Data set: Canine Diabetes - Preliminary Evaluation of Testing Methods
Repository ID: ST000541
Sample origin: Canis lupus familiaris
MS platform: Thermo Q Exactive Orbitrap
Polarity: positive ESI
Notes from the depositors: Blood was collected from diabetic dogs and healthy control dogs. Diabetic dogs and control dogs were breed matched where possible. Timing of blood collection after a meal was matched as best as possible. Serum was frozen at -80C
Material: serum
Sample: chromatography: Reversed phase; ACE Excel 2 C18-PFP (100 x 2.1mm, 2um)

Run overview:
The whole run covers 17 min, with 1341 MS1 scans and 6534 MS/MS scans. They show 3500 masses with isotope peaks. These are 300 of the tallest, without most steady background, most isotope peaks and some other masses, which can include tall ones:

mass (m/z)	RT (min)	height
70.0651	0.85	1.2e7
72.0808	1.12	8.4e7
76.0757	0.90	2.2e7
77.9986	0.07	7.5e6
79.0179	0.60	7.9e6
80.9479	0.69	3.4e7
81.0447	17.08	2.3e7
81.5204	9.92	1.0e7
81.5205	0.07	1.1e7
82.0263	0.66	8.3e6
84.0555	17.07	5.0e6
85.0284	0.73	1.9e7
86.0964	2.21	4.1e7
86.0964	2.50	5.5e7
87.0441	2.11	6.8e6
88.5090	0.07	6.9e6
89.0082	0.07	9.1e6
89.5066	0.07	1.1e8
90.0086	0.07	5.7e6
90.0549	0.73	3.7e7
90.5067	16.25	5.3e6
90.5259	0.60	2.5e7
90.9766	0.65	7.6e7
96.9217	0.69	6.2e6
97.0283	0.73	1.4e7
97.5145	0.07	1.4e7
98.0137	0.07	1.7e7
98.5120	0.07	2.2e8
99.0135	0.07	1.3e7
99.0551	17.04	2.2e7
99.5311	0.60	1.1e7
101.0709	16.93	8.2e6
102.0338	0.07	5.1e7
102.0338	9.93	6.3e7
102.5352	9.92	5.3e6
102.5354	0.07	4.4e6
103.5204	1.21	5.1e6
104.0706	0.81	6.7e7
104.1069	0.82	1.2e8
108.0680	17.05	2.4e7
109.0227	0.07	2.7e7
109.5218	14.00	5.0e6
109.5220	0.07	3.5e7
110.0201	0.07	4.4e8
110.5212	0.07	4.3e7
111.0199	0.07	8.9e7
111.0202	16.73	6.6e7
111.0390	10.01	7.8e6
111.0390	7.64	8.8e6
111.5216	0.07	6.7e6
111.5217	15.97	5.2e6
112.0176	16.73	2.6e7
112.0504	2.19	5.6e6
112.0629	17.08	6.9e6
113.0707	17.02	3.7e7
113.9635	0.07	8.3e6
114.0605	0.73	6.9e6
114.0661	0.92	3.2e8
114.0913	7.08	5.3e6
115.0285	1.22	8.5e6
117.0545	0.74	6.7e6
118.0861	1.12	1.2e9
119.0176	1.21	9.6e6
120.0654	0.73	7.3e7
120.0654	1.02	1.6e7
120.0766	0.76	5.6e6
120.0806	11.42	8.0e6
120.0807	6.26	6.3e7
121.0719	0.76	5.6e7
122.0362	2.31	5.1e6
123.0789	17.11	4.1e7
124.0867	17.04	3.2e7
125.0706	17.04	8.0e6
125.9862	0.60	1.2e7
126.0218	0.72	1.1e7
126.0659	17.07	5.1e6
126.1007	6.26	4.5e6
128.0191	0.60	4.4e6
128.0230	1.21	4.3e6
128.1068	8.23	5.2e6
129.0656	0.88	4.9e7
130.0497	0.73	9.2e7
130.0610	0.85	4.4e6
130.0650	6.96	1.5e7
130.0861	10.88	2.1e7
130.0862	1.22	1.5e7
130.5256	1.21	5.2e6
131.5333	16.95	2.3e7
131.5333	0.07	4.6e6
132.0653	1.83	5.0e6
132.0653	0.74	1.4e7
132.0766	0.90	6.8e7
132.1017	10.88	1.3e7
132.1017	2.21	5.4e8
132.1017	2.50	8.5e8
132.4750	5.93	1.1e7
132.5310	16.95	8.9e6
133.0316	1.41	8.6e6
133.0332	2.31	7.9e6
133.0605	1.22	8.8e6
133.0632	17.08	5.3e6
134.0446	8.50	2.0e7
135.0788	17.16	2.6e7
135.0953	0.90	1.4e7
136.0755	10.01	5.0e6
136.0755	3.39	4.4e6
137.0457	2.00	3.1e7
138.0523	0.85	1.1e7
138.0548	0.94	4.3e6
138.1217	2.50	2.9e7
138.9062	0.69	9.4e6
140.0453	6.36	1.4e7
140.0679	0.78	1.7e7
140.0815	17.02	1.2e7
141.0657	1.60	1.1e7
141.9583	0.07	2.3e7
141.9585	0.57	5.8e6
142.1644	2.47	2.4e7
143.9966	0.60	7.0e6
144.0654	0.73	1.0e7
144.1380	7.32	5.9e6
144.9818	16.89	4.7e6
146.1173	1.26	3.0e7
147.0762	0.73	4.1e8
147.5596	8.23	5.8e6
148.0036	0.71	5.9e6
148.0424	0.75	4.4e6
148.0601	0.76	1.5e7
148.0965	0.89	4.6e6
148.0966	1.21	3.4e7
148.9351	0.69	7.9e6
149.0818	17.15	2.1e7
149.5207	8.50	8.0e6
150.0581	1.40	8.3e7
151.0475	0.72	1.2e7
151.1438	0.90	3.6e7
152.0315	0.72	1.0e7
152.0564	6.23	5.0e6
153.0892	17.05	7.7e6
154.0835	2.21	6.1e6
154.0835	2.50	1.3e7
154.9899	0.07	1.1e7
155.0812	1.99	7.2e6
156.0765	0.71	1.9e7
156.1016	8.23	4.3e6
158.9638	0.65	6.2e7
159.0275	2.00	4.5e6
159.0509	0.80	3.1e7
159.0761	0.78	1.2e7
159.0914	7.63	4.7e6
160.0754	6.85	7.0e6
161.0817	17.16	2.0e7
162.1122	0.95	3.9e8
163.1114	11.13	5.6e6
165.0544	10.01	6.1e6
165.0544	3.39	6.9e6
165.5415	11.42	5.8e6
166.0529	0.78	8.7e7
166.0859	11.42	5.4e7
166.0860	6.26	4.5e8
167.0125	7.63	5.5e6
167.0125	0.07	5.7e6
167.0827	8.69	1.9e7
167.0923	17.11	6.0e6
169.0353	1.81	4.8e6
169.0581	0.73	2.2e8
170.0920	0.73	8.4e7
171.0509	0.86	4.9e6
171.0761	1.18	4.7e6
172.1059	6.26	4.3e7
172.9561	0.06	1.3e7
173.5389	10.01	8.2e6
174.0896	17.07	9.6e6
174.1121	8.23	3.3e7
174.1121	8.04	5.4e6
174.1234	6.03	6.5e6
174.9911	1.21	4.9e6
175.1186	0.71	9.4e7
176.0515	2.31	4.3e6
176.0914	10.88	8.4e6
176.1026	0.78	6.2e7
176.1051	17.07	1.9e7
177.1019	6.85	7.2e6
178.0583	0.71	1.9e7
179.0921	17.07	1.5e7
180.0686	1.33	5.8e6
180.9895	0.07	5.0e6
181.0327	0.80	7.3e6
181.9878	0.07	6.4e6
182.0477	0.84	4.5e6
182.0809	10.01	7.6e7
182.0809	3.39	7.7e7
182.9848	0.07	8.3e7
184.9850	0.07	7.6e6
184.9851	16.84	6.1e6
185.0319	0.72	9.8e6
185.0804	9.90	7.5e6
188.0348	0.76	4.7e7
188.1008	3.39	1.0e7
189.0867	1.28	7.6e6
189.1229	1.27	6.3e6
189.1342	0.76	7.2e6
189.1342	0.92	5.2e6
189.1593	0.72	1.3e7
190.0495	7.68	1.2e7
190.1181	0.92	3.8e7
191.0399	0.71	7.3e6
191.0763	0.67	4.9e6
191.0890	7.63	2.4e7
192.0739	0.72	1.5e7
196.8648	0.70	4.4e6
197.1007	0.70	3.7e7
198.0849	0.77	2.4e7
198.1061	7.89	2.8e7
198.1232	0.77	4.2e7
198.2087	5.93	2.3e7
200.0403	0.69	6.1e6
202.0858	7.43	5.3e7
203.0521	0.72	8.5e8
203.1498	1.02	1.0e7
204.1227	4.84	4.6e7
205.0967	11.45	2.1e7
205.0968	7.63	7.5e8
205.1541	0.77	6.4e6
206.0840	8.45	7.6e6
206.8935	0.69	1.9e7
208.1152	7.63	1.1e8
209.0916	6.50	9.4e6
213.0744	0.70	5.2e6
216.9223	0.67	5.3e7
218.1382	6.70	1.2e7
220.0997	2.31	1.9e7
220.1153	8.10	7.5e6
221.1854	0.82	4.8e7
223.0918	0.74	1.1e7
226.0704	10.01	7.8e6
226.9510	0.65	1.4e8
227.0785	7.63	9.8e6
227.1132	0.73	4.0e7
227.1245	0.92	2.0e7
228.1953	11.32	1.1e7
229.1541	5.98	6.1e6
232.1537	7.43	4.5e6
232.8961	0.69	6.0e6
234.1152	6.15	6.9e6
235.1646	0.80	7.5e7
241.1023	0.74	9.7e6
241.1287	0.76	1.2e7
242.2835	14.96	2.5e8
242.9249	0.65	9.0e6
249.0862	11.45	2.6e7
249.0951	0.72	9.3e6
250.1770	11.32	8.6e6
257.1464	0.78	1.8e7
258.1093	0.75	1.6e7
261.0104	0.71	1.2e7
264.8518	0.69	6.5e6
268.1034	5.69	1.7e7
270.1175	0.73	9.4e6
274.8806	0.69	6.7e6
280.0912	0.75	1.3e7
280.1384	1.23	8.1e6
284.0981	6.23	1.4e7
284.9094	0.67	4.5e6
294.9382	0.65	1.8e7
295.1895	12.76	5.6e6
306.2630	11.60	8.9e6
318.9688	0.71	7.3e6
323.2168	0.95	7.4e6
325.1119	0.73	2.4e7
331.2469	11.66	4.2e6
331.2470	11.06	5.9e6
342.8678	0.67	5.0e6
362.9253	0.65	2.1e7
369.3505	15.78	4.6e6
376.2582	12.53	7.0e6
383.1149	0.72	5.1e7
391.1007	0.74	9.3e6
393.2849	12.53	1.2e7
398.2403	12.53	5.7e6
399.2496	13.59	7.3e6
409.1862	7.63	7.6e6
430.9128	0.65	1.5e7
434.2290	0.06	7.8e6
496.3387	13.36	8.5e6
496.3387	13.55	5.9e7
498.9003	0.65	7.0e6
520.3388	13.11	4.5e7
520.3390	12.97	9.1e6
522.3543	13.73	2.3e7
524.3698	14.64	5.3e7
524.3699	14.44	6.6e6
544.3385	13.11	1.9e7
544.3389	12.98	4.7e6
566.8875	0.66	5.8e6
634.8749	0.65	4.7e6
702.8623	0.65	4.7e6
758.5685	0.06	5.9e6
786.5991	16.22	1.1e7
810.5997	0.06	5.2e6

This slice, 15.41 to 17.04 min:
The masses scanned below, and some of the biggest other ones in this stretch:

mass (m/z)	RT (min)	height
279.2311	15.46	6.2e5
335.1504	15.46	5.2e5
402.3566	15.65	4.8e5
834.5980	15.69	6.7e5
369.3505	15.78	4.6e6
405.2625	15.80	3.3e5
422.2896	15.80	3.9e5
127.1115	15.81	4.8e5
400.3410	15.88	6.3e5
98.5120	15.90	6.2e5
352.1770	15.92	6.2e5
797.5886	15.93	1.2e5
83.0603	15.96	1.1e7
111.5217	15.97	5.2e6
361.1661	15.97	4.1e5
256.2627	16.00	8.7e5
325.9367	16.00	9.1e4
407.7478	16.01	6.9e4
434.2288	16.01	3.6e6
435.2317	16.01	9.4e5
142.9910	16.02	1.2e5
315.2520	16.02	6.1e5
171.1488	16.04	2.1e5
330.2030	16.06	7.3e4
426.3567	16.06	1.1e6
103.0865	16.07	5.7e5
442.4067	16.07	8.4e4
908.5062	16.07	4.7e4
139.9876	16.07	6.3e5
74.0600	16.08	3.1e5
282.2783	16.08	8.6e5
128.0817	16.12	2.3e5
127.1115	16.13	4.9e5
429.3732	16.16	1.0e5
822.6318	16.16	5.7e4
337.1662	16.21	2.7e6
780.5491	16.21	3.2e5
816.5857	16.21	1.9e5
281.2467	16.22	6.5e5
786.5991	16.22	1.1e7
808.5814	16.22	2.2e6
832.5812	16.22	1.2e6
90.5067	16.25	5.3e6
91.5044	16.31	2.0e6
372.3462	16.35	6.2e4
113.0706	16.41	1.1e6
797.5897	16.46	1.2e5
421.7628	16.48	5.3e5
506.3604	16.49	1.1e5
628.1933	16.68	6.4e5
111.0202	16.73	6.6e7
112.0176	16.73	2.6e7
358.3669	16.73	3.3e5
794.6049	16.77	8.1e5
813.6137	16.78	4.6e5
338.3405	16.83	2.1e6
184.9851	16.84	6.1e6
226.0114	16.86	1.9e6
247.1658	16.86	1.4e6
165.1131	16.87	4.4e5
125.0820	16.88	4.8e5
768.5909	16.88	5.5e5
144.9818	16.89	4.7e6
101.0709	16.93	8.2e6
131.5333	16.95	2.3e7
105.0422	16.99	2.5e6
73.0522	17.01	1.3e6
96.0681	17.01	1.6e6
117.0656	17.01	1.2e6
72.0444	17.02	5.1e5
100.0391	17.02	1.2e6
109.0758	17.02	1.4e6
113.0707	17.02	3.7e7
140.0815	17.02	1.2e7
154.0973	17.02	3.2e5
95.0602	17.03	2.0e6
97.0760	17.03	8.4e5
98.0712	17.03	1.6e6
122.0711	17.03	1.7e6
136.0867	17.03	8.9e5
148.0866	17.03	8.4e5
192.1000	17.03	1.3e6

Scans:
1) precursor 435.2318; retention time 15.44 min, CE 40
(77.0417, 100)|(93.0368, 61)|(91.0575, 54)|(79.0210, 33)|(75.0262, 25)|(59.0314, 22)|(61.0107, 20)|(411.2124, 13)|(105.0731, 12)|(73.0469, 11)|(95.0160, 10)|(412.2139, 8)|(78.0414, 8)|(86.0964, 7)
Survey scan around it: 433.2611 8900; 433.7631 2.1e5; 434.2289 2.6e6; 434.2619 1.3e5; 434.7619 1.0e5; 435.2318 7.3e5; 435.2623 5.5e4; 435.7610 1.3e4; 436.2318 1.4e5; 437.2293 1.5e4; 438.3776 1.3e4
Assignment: Ranked ion formulas (unconfirmed): C21H40O5PS+ 0.10.

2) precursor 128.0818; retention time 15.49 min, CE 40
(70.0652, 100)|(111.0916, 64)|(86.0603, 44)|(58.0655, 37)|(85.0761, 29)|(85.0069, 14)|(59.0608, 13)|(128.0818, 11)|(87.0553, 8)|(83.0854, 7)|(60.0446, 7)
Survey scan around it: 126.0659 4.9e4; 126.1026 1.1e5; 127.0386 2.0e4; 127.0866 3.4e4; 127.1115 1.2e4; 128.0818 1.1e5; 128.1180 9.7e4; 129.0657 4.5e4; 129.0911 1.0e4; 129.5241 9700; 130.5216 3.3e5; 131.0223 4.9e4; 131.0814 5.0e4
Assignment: Best ion formula, uncertain: C5H10N3O+. This scan alone may not settle the call. Confidence 0.77.
Peaks:
  128.0818: precursor
  87.0553: C3H7N2O+ (loss of C2H3N)
  86.0603: C4H8NO+ (loss of CH2N2)
  85.0761: C4H9N2+ (loss of HNCO)
  70.0652: C4H8N+ (loss of CH2N2O)
  60.0446: C2H6NO+ (loss of C3H4N2)
  59.0608: C2H7N2+ (loss of C3H3NO)
  58.0655: C3H8N+ (loss of C2H2N2O)

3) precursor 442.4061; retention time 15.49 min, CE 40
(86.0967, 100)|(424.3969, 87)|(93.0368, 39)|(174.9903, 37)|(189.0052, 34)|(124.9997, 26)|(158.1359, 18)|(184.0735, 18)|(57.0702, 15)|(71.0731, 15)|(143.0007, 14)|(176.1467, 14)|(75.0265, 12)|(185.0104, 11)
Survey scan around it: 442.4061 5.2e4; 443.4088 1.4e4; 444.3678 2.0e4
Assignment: Ranked ion formulas (unconfirmed): C27H56NOS+ 0.08. Neutral losses: H2O to 424.3969.

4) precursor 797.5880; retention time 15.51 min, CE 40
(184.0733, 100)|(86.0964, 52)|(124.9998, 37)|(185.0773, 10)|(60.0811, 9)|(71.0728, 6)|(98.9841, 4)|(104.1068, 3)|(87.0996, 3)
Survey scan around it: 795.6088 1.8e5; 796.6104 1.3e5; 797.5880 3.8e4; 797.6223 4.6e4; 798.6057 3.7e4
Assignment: Best ion formula, uncertain: C45H83NO8P+. The spectrum may be mixed.

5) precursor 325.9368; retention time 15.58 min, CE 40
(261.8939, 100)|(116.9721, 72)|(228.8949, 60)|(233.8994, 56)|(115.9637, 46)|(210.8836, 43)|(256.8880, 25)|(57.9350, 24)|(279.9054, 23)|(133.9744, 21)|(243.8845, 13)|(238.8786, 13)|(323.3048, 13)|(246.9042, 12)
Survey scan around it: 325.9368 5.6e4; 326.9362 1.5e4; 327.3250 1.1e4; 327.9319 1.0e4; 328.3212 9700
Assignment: Likely inorganic or metal-containing ion. Confidence 0.80.

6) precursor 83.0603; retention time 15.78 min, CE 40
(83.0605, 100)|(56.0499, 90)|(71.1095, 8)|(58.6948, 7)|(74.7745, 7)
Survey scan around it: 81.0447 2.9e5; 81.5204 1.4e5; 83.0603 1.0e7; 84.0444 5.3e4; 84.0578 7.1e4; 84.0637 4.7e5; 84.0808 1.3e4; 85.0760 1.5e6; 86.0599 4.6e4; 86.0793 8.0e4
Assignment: Likely formula C4H6N2 ([M+H]+, ion C4H7N2+). This scan alone may not settle the call. Confidence 0.73.
Chance of each structure for C4H6N2 [M+H]+:
  Fomepizole, Cc1cn[nH]c1: 0.37
  1-Methylimidazole, Cn1ccnc1: 0.09
  4-methylimidazole, Cc1cnc[nH]1: 0.06
  not listed: 0.48
Peaks:
  83.0605: precursor
  56.0499: C3H6N+ (loss of HCN)

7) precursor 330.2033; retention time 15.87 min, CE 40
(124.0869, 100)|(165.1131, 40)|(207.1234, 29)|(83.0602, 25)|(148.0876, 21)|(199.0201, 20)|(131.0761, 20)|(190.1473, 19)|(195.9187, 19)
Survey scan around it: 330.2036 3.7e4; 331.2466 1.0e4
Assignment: Unassigned.

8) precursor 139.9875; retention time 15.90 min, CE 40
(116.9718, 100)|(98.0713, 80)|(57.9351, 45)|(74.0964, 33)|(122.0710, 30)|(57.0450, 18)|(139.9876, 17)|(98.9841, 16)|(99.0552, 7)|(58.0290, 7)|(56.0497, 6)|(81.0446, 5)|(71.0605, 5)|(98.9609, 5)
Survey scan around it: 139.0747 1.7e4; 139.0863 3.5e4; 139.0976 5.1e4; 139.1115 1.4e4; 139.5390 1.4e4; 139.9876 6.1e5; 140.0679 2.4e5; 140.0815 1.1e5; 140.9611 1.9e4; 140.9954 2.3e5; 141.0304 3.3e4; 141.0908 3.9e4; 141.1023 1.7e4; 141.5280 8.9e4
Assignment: Probably not a sample metabolite as such: nickel adduct ion, NiC4H6N2+. Confidence 0.60.

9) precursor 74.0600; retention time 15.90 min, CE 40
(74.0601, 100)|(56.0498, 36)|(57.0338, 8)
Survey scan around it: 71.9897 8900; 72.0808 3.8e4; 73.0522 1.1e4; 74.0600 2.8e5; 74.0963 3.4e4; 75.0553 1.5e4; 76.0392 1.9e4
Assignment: [M+H]+ of C3H7NO; best candidate, uncertain: Aminoacetone, CC(=O)CN. Confidence 0.52.
Chance of each structure for C3H7NO [M+H]+:
  Aminoacetone, CC(=O)CN: 0.52
  not listed: 0.48
Peaks:
  74.0601: precursor
  57.0338: C3H5O+ (loss of NH3)
  56.0498: C3H6N+ (loss of H2O)

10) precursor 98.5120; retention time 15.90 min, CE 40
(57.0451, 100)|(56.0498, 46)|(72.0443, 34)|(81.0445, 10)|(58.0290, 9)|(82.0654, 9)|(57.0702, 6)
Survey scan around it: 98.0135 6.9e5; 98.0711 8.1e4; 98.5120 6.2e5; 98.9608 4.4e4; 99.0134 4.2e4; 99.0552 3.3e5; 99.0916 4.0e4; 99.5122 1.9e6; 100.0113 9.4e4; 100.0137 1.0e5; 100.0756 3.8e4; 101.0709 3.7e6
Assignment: No annotation. The spectrum may be mixed.

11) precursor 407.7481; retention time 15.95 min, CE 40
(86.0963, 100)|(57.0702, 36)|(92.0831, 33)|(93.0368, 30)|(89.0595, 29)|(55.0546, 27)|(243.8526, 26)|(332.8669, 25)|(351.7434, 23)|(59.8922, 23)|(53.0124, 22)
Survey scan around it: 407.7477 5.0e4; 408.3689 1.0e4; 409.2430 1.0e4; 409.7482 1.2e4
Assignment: No annotation.

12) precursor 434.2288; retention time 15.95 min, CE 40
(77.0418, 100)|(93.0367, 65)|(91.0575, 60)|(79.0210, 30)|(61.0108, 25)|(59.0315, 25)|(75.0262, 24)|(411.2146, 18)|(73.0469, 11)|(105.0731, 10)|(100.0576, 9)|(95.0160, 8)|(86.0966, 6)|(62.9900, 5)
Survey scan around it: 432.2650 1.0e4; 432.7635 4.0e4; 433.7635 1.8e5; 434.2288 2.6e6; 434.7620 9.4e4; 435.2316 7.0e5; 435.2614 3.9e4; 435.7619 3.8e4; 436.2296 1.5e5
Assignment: Ranked ion formulas (unconfirmed): C23H36N3OS2+ 0.13.

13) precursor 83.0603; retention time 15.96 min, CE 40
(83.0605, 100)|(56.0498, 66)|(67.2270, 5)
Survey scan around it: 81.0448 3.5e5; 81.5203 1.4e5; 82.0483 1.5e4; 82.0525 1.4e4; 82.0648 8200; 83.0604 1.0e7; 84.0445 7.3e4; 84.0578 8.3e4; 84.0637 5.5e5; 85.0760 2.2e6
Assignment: Likely formula C4H6N2 ([M+H]+, ion C4H7N2+). This scan alone may not settle the call. Confidence 0.82.
Chance of each structure for C4H6N2 [M+H]+:
  Fomepizole, Cc1cn[nH]c1: 0.19
  1-Methylimidazole, Cn1ccnc1: 0.04
  not listed: 0.77
Peaks:
  83.0605: precursor
  56.0498: C3H6N+ (loss of HCN)

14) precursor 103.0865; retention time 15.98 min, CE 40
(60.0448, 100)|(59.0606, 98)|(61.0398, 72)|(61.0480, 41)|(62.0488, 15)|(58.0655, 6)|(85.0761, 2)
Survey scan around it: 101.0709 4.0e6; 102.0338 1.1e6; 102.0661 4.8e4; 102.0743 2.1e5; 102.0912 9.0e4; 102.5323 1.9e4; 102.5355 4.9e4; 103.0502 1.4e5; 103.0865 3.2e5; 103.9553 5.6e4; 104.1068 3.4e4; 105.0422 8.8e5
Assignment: Likely formula C4H10N2O ([M+H]+, ion C4H11N2O+). Confidence 0.87.
Chance of each structure for C4H10N2O [M+H]+:
  2,5-dimethyl-1,3,4-oxadiazolidine, CC1NNC(C)O1: 0.08
  3,5-dimethyl-1,2,4-oxadiazolidine, CC1NOC(C)N1: 0.03
  not listed: 0.89
Peaks:
  60.0448: C2H6NO+ (loss of C2H5N)
  59.0606: C2H7N2+ (loss of C2H4O)
  58.0655: C3H8N+ (loss of CH3NO)

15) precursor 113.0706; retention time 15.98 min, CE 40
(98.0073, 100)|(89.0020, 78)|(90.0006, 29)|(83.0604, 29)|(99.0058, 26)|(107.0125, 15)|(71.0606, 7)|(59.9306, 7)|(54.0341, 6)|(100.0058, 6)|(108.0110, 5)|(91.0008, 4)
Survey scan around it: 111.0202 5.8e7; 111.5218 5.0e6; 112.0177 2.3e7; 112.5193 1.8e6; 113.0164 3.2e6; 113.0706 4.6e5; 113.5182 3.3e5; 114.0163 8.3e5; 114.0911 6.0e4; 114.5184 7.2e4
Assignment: Best ion formula, uncertain: C5H9N2O+. This spectrum alone may not be enough to confirm it. Some main peaks are unassigned, so the spectrum may be mixed. The spectrum may be mixed.

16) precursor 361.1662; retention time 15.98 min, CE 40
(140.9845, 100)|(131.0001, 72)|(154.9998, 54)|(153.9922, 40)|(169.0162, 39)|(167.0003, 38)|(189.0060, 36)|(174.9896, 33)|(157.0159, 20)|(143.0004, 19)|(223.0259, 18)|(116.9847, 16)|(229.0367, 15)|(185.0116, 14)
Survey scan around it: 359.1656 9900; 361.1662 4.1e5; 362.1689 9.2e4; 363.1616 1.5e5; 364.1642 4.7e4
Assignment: Probably not a sample metabolite as such: nickel adduct ion, NiC17H34NOCl+. Confidence 0.69.

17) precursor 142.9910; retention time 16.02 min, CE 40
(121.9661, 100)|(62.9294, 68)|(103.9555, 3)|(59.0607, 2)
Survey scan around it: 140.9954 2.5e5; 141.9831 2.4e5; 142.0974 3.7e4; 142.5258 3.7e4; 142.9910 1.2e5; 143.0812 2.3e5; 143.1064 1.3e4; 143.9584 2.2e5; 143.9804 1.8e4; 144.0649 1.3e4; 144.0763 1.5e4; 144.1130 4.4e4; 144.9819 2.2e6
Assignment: Likely inorganic or metal-containing ion. Confidence 0.65. The spectrum may be mixed.

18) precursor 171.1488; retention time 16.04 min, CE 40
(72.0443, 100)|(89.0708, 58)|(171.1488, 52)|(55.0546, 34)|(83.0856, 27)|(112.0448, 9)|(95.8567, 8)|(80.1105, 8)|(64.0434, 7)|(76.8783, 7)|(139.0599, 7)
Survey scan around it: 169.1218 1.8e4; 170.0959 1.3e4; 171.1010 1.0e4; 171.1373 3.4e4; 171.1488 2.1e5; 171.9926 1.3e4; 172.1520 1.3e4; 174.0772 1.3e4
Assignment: Likely formula C9H18N2O ([M+H]+, ion C9H19N2O+). Confidence 0.87.
Chance of each structure for C9H18N2O [M+H]+:
  3-Cyclohexyl-1,1-dimethylurea, CN(C)C(=O)NC1CCCCC1: 0.27
  not listed: 0.73
Peaks:
  171.1488: precursor
  89.0708: C3H9N2O+ (loss of C6H10)
  83.0856: C6H11+ (loss of C3H8N2O)
  72.0443: C3H6NO+ (loss of C6H13N)
  55.0546: C4H7+

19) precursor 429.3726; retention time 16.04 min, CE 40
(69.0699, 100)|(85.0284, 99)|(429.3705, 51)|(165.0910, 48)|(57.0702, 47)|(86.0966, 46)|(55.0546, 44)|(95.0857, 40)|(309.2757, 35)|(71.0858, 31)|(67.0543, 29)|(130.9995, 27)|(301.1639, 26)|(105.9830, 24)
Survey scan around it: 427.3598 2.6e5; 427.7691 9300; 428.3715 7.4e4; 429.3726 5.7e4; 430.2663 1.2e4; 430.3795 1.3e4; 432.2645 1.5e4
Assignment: No annotation.

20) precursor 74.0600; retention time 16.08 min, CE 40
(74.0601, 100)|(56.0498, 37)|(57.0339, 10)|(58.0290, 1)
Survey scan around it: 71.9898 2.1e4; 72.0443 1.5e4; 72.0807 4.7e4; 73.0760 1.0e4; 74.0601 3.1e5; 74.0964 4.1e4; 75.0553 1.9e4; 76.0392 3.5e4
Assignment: Likely formula C3H7NO ([M+H]+, ion C3H8NO+). Confidence 0.95.
Chance of each structure for C3H7NO [M+H]+:
  Aminoacetone, CC(=O)CN: 0.27
  Acetone oxime, CC(C)=NO: 0.06
  N-Methylacetamide, CNC(C)=O: 0.03
  3-Aminopropanal, NCCC=O: 0.03
  not listed: 0.61
Peaks:
  74.0601: precursor
  57.0339: C3H5O+ (loss of NH3)
  56.0498: C3H6N+ (loss of H2O)

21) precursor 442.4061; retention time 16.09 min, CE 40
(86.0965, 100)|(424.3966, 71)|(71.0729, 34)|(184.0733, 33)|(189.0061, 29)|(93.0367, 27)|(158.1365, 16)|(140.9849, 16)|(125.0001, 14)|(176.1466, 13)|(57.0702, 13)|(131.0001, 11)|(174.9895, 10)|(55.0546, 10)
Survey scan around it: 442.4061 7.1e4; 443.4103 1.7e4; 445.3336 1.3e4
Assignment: Ranked ion formulas (unconfirmed): C27H56NOS+ 0.10. Neutral losses: H2O to 424.3966.

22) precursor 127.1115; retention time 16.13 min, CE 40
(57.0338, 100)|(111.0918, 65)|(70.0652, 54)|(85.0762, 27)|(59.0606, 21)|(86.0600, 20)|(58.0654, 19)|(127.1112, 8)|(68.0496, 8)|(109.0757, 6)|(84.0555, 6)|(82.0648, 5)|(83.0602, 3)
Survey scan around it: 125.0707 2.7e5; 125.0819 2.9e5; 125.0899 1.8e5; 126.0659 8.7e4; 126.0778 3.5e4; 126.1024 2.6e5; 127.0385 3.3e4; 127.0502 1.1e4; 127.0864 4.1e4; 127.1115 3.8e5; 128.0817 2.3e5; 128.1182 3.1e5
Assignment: Unassigned.

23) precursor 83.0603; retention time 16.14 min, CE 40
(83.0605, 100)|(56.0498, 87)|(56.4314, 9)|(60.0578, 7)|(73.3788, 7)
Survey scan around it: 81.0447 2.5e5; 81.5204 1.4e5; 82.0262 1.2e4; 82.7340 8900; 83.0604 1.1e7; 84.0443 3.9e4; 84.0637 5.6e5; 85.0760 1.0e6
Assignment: The ion is C4H7N2+. Confidence 1.00.
Chance of each structure for C4H6N2 [M+H]+:
  Fomepizole, Cc1cn[nH]c1: 0.11
  1-Methylimidazole, Cn1ccnc1: 0.06
  not listed: 0.83
Peaks:
  83.0605: precursor
  56.0498: C3H6N+ (loss of HCN)

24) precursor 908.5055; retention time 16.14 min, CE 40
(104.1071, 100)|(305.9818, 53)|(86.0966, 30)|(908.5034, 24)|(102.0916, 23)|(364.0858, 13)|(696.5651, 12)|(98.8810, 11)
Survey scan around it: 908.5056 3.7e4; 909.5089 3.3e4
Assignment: No annotation.

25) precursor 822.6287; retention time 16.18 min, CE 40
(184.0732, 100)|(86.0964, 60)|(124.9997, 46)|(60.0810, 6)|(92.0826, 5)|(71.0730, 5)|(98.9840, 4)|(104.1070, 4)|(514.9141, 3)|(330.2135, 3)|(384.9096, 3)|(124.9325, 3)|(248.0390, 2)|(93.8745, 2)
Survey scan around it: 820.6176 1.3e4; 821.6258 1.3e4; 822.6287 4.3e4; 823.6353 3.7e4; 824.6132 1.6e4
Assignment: No annotation.

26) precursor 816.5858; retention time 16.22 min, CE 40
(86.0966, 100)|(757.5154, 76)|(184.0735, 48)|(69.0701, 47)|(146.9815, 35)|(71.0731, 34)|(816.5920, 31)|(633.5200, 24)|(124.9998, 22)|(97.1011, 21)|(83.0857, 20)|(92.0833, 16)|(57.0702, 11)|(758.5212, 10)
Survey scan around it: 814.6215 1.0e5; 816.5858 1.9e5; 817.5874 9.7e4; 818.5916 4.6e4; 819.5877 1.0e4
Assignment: Best ion formula, uncertain: C46H84NNaO7P+. Confidence 0.57. Likely class: Glycerophospholipids.
Peaks:
  816.5920: precursor
  757.5154: C43H75NaO7P+ (loss of C3H9N)
  146.9815: C2H5NaO4P+
  97.1011: C7H13+
  86.0966: C5H12N+
  83.0857: C6H11+
  69.0701: C5H9+
  57.0702: C4H9+

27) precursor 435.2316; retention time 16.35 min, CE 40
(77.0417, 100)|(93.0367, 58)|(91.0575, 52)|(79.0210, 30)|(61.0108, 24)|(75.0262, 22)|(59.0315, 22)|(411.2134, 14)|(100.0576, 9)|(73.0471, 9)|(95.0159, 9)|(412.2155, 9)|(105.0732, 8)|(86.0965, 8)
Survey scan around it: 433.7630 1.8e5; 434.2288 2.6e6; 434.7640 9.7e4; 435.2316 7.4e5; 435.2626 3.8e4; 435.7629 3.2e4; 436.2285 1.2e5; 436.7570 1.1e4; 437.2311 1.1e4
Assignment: Not annotated.

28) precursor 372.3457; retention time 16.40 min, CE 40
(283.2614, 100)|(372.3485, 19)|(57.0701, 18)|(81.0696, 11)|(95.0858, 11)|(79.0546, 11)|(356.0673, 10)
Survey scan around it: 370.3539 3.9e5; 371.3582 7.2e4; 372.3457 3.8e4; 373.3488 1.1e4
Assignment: The ion is C22H46NO3+.

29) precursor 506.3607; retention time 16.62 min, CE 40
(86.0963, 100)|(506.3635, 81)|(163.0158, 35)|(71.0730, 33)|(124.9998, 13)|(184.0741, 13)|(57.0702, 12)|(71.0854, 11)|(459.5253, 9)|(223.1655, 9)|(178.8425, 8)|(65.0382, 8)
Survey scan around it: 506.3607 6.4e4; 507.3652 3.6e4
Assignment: Not annotated.

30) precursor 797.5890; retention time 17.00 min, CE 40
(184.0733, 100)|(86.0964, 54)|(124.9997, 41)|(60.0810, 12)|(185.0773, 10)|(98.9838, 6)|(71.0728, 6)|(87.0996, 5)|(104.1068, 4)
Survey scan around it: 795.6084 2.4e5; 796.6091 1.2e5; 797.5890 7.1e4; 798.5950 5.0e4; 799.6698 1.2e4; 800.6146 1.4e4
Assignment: Unknown.

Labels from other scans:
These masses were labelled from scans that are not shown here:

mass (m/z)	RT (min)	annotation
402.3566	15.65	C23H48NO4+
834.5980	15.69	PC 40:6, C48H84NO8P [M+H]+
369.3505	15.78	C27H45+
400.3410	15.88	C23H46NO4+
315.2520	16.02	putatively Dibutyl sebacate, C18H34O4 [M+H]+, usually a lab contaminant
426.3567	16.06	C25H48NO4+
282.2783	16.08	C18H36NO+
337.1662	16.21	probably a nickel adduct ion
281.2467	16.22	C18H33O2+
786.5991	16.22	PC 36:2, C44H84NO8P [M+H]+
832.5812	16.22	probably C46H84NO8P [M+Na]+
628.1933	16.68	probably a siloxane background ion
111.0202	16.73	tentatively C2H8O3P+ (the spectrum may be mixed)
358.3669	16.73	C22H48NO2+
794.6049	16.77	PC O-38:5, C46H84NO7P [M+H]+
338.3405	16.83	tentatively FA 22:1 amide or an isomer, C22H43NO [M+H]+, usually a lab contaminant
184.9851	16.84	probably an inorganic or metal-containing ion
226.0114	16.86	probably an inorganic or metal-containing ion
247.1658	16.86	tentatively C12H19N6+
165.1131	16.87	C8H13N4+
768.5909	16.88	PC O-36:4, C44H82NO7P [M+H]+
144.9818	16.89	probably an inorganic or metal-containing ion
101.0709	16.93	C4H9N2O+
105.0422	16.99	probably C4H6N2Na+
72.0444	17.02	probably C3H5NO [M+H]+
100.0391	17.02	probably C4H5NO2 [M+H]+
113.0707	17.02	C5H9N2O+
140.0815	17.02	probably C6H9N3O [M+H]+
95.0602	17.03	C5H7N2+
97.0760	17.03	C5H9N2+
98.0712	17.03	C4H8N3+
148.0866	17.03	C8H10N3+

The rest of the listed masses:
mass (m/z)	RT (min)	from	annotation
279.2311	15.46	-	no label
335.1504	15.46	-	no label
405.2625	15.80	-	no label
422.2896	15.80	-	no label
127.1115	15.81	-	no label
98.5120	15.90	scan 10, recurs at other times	no label (perhaps background, or a peak's tail)
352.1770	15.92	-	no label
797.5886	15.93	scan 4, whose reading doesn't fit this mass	no label
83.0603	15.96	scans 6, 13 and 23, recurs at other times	probably C4H6N2 [M+H]+ (perhaps background, or a peak's tail)
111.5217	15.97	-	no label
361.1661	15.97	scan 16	probably a nickel adduct ion
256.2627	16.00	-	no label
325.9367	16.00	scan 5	probably an inorganic or metal-containing ion
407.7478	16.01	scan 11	no label
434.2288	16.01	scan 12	no label
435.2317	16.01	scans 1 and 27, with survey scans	probably an isotope peak of 434.2288
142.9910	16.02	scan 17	probably an inorganic or metal-containing ion
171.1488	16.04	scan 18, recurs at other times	probably C9H18N2O [M+H]+ (perhaps background, or a peak's tail)
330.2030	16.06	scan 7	no label
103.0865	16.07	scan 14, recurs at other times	probably C4H10N2O [M+H]+ (perhaps background, or a peak's tail)
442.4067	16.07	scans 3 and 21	no label
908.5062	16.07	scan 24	no label
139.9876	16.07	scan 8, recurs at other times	probably a nickel adduct ion (perhaps background, or a peak's tail)
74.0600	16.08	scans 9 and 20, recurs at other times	tentatively Aminoacetone, C3H7NO [M+H]+ (perhaps background, or a peak's tail)
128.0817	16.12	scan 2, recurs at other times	tentatively C5H10N3O+ (perhaps background, or a peak's tail)
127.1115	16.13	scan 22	no label
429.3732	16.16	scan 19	no label
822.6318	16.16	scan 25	no label
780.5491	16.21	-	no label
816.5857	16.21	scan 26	tentatively C46H84NNaO7P+
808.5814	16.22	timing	probably [M+Na]+ of the molecule that gives 786.5991 (PC 36:2)
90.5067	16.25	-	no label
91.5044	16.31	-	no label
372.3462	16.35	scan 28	probably C22H46NO3+
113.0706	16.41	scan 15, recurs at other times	tentatively C5H9N2O+ (the spectrum may be mixed) (perhaps background, or a peak's tail)
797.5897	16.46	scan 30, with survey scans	probably an isotope peak of 796.5910
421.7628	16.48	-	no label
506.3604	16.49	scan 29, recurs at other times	no label (perhaps background, or a peak's tail)
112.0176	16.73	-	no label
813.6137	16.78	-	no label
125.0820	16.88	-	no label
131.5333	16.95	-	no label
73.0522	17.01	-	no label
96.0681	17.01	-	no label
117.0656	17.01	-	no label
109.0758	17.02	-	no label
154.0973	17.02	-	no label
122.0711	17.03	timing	probably [M+H-H2O]+ of the molecule that gives 140.0815 (C6H9N3O)
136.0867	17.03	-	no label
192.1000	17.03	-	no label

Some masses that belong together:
- At 16.22 min, 2 masses probably come from one molecule, PC 36:2 (C44H84NO8P): 786.5991 [M+H]+ and 808.5814 [M+Na]+.
- At 17.02 min, 2 masses probably come from one molecule, C6H9N3O: 140.0815 [M+H]+ and 122.0711 [M+H-H2O]+.